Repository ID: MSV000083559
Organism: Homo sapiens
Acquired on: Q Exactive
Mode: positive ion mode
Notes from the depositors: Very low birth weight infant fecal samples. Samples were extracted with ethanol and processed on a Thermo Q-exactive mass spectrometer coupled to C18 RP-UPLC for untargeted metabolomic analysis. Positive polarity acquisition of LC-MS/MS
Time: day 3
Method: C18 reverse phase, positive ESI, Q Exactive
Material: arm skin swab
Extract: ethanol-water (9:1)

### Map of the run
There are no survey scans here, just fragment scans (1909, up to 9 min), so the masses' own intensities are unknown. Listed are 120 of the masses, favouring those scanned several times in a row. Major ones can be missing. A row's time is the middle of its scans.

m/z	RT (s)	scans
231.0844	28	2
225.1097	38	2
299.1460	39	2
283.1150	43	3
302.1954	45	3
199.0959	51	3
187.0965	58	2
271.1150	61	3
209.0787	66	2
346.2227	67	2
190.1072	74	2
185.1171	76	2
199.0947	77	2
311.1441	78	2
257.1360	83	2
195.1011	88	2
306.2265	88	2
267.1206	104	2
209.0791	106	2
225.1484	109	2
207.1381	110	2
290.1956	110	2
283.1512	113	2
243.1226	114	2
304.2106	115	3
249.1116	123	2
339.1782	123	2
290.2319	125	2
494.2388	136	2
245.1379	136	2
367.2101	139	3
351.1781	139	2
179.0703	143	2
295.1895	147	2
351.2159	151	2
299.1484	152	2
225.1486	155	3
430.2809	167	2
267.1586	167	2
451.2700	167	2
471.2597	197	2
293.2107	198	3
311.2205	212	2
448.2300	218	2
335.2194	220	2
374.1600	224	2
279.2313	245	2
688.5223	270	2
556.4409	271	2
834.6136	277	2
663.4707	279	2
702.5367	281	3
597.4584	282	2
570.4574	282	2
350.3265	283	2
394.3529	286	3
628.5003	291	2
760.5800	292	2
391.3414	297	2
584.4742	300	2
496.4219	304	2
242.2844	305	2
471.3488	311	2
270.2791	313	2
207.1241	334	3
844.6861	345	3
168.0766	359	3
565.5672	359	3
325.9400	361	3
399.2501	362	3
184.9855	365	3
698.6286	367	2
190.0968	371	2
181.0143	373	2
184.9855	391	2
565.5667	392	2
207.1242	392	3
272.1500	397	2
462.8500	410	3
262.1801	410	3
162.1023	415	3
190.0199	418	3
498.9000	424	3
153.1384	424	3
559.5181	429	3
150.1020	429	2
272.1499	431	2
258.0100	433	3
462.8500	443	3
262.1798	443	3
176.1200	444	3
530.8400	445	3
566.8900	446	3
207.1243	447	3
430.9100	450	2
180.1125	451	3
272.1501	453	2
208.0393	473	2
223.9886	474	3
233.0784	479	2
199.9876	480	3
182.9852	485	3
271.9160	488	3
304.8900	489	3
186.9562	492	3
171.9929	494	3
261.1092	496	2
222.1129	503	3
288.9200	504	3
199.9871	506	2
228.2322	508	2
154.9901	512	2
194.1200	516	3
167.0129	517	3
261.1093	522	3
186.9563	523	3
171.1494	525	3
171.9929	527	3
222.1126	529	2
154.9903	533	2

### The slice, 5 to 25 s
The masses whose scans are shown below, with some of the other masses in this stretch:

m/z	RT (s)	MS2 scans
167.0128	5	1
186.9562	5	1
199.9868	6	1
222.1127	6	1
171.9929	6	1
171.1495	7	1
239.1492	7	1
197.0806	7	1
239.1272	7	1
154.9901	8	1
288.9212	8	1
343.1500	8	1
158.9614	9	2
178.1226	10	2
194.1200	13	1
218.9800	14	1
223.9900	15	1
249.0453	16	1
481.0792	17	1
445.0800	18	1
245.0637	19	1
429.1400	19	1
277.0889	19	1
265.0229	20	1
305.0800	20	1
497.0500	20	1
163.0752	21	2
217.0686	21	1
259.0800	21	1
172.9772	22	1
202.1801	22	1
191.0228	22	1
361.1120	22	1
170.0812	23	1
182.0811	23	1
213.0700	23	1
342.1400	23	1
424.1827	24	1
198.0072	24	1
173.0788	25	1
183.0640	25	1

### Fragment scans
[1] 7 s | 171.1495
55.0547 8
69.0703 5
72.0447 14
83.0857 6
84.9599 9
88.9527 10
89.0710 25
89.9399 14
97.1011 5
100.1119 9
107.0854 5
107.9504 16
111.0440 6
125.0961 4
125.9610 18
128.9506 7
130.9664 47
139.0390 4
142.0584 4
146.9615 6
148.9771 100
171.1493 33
Ion formula probably C9H19N2O+. Some main peaks are unassigned, so the spectrum may be mixed.

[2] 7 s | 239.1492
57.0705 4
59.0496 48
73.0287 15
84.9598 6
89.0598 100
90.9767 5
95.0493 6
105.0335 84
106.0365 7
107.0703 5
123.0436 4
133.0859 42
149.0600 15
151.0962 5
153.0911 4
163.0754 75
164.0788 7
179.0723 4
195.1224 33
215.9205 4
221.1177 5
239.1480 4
Tentatively pentaethylene glycol, OCCOCCOCCOCCOCCO or a related isomer (C10H22O6, [M+H]+). (p = 0.63).
Peak assignments:
  m/z 59.0496 C3H7O+ (C7H16O5 lost)
  m/z 73.0287 C3H5O2+
  m/z 89.0598 C4H9O2+ (C6H14O4 lost)
  m/z 95.0493 C6H7O+
  m/z 105.0335 C7H5O+
  m/z 107.0703 C4H11O3+ (C6H12O3 lost)
  m/z 133.0859 C6H13O3+ (C4H10O3 lost)
  m/z 151.0962 C6H15O4+ (C4H8O2 lost)
  m/z 153.0911 C9H13O2+
  m/z 195.1224 C8H19O5+ (C2H4O lost)
  m/z 239.1480 C10H23O6+ (precursor)
Chance of each structure for C10H22O6 [M+H]+:
  pentaethylene glycol, OCCOCCOCCOCCOCCO: 0.27
  something else: 0.73

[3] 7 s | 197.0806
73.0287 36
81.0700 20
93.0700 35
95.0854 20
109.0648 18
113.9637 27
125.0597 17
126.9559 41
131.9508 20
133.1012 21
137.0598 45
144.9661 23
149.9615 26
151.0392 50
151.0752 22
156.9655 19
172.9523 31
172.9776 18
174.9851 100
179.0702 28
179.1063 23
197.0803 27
Ion C10H13O4+, likely [M+H]+ of C10H12O4; structure open.

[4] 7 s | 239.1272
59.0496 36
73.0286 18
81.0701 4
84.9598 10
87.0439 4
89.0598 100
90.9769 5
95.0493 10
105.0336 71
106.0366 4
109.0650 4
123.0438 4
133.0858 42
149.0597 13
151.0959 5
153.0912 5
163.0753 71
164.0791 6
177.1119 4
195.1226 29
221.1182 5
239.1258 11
Ion C13H19O4+, likely [M+H]+ of C13H18O4; structure open. This scan alone may not settle the call. (p = 0.82).
Peak assignments:
  m/z 59.0496 C3H7O+ (C10H12O3 lost)
  m/z 73.0286 C3H5O2+ (C10H14O2 lost)
  m/z 81.0701 C6H9+ (C7H10O4 lost)
  m/z 89.0598 C4H9O2+ (C9H10O2 lost)
  m/z 95.0493 C6H7O+ (C7H12O3 lost)
  m/z 105.0336 C7H5O+ (C6H14O3 lost)
  m/z 133.0858 C6H13O3+ (C7H6O lost)
  m/z 149.0597 C9H9O2+ (C4H10O2 lost)
  m/z 151.0959 C6H15O4+ (C7H4 lost)
  m/z 153.0912 C9H13O2+ (C4H6O2 lost)
  m/z 163.0753 C10H11O2+ (C3H8O2 lost)
  m/z 221.1182 C13H17O3+ (H2O lost)
  m/z 239.1258 C13H19O4+ (precursor)

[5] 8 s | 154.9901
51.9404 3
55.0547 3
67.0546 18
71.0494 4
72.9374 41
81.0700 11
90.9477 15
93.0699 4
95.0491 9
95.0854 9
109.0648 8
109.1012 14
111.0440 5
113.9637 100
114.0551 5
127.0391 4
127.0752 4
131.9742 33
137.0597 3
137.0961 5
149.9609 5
Likely iron adduct ion: FeC4H7N2O+. (p = 0.95)

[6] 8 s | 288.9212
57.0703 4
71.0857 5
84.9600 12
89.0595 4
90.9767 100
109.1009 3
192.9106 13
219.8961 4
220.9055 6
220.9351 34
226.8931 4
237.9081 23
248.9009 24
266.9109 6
Reads as inorganic or metal-containing ion. (p = 0.80)

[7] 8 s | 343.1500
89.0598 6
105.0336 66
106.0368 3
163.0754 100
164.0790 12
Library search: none. Ranked ion formulas (unconfirmed): C15H23N2O7+ 0.77. The first would be C15H22N2O7 as [M+H]+. Under C15H23N2O7+: fragment formulas: 163.0754 C10H11O2+, 105.0336 C7H5O+, 89.0598 C4H9O2+.

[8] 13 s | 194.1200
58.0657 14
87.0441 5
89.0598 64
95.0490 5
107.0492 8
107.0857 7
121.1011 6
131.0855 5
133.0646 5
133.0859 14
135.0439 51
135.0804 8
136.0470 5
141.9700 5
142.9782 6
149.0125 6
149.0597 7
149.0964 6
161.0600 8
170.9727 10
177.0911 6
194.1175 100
Ion C11H16NO2+, likely [M+H]+ of C11H15NO2; structure open. (p = 0.85).
Peak assignments:
  m/z 58.0657 C3H8N+ (C8H8O2 lost)
  m/z 87.0441 C4H7O2+ (C7H9N lost)
  m/z 95.0490 C6H7O+ (C5H9NO lost)
  m/z 107.0492 C7H7O+ (C4H9NO lost)
  m/z 107.0857 C8H11+ (C3H5NO2 lost)
  m/z 121.1011 C9H13+ (C2H3NO2 lost)
  m/z 131.0855 C10H11+ (CH5NO2 lost)
  m/z 133.0646 C9H9O+ (C2H7NO lost)
  m/z 135.0439 C8H7O2+ (C3H9N lost)
  m/z 135.0804 C9H11O+ (C2H5NO lost)
  m/z 149.0597 C9H9O2+ (C2H7N lost)
  m/z 149.0964 C10H13O+ (CH3NO lost)
  m/z 177.0911 C11H13O2+ (NH3 lost)
  m/z 194.1175 C11H16NO2+ (precursor)

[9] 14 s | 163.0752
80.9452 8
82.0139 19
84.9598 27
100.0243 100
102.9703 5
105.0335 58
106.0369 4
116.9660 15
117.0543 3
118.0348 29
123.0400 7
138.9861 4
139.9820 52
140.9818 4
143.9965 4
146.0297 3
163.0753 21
Ion formula probably C10H11O2+. Some main peaks are unassigned, so the spectrum may be mixed.

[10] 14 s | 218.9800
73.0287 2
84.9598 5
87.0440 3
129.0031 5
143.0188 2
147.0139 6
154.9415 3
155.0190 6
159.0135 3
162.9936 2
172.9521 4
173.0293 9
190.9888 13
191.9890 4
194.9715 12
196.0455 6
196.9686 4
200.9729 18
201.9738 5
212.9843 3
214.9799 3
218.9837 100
Reads as inorganic or metal-containing ion. This scan alone may not settle the call. (p = 0.78)

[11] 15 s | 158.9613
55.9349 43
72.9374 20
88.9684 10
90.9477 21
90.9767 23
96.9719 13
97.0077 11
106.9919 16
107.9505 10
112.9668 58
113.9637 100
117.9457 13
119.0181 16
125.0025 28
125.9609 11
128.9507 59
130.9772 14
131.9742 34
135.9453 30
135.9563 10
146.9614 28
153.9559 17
Reads as salt cluster ion. (p = 0.80)

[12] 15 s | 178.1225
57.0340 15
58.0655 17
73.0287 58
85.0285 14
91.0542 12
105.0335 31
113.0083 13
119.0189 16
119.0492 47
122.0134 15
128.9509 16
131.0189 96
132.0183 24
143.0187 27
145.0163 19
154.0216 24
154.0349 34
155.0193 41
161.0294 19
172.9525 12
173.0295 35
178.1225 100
Ion formula probably C11H16NO+. Some main peaks are unassigned, so the spectrum may be mixed.

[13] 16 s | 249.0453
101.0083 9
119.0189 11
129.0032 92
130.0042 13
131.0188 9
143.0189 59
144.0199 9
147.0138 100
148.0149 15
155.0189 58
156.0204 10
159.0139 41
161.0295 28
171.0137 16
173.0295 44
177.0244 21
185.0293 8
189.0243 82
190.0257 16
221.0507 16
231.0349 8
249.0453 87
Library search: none. Formula: undetermined. Neutral losses: CO to 221.0507, C2H4O2 to 189.0243.

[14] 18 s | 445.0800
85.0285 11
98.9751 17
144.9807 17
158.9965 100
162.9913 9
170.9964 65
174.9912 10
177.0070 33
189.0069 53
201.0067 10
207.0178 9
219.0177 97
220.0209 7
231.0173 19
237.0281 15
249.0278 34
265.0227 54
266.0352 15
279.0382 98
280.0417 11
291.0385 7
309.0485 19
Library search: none. Formula: undetermined. By mass alone: 85.0285 C4H5O2+.

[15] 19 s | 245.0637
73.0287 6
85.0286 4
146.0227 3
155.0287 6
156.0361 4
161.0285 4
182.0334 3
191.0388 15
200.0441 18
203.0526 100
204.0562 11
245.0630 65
Ion C8H14NaO7+, likely [M+Na]+ of C8H14O7; structure open. This scan alone may not settle the call. (p = 0.77).
Peak assignments:
  m/z 73.0287 C3H5O2+ (C5H9NaO5 lost)
  m/z 85.0286 C4H5O2+ (C4H9NaO5 lost)
  m/z 203.0526 C6H12NaO6+ (C2H2O lost)
  m/z 245.0630 C8H14NaO7+ (precursor)

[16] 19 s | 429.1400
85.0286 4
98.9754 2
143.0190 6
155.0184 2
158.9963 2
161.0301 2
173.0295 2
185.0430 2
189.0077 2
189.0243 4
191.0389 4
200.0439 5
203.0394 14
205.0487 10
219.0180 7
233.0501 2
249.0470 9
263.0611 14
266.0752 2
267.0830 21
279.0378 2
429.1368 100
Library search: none. Formula: undetermined. By mass alone: 85.0286 C4H5O2+.

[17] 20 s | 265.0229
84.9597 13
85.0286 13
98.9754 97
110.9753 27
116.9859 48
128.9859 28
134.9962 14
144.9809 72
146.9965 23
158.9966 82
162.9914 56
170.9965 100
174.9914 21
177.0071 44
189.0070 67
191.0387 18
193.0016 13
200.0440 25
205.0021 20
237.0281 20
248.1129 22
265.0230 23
Likely calcium adduct ion: CaC7H13O8+. (p = 0.97)

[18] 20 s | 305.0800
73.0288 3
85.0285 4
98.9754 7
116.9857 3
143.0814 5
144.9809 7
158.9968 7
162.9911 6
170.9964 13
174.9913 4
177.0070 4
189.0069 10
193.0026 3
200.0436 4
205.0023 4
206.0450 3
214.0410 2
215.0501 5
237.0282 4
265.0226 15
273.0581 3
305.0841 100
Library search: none. Formula: undetermined. By mass alone: 143.0814 C6H11N2O2+, 85.0285 C4H5O2+, 73.0288 C3H5O2+.

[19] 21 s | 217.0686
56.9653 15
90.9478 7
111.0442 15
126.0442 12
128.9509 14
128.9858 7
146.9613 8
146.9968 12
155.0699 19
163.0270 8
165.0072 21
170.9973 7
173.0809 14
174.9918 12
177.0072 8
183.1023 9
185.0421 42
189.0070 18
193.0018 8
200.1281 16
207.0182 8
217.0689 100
The ion is C7H14NaO6+. This scan alone may not settle the call.

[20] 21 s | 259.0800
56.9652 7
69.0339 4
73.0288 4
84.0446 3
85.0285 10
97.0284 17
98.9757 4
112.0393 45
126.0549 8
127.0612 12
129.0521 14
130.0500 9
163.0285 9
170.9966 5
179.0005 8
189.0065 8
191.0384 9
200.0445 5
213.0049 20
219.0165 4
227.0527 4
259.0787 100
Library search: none. Formula: undetermined. Neutral losses: C6H10O5 to 97.0284. By mass alone: 130.0500 C5H8NO3+, 126.0549 C6H8NO2+, 112.0393 C5H6NO2+, 97.0284 C5H5O2+, 85.0285 C4H5O2+, 84.0446 C4H6NO+, 73.0288 C3H5O2+, 69.0339 C4H5O+.

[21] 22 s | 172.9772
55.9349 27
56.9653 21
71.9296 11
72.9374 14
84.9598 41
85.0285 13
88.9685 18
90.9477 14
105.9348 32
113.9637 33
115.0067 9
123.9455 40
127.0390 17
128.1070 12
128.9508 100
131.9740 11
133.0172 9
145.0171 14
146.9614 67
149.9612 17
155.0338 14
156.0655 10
Likely iron adduct ion: FeC4H7NO3+. (p = 0.95)

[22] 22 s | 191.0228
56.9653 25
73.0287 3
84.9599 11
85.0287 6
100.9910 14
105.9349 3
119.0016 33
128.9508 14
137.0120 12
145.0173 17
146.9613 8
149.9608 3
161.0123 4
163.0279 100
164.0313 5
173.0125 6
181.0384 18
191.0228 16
Likely calcium adduct ion: CaC5H11O5+. (p = 0.58)

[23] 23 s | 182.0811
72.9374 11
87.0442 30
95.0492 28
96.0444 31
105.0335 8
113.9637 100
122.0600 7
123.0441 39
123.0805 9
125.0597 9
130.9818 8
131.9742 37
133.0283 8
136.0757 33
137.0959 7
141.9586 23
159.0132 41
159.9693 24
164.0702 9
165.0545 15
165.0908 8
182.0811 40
Ion formula probably C9H12NO3+. Some main peaks are unassigned, so the spectrum may be mixed.

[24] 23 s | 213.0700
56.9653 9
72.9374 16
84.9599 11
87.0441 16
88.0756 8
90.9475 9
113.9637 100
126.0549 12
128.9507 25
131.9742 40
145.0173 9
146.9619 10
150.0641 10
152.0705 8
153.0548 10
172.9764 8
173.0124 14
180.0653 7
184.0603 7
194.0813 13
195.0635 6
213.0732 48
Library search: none. Formula: undetermined. By mass alone: 152.0705 C8H10NO2+, 126.0549 C6H8NO2+, 88.0756 C4H10NO+, 87.0441 C4H7O2+.

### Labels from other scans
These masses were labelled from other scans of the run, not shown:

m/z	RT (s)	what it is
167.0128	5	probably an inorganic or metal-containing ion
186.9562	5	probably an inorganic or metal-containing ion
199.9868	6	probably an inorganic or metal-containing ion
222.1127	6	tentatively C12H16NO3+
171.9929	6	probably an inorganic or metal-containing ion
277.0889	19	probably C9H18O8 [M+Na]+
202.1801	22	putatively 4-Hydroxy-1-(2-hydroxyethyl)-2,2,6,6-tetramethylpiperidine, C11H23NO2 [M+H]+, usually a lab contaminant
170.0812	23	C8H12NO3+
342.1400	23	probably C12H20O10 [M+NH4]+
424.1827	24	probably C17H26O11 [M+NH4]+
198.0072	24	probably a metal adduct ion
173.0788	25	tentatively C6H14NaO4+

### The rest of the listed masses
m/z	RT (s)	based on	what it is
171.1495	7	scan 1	tentatively C9H19N2O+ (the spectrum may be mixed)
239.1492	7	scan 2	tentatively pentaethylene glycol or an isomer, C10H22O6 [M+H]+, usually a lab contaminant
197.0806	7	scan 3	probably C10H12O4 [M+H]+
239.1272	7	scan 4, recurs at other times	probably C13H18O4 [M+H]+ (perhaps background, or a peak's tail)
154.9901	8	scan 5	probably an iron adduct ion
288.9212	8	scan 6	probably an inorganic or metal-containing ion
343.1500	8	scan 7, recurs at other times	unknown (perhaps background, or a peak's tail)
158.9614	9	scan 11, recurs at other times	probably a salt cluster ion (perhaps background, or a peak's tail)
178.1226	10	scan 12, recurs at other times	tentatively C11H16NO+ (the spectrum may be mixed) (perhaps background, or a peak's tail)
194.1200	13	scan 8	probably C11H15NO2 [M+H]+
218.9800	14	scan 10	probably an inorganic or metal-containing ion
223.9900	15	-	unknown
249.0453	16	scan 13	unknown
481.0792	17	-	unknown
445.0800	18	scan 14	unknown
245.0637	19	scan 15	probably C8H14O7 [M+Na]+
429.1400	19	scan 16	unknown
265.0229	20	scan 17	probably a calcium adduct ion
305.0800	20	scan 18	unknown
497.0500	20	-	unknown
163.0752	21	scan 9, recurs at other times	tentatively C10H11O2+ (the spectrum may be mixed) (perhaps background, or a peak's tail)
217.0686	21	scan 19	probably C7H14NaO6+
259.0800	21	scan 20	unknown
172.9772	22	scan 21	probably an iron adduct ion
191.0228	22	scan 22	probably a calcium adduct ion
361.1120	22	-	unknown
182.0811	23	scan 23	tentatively C9H12NO3+ (the spectrum may be mixed)
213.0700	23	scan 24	unknown
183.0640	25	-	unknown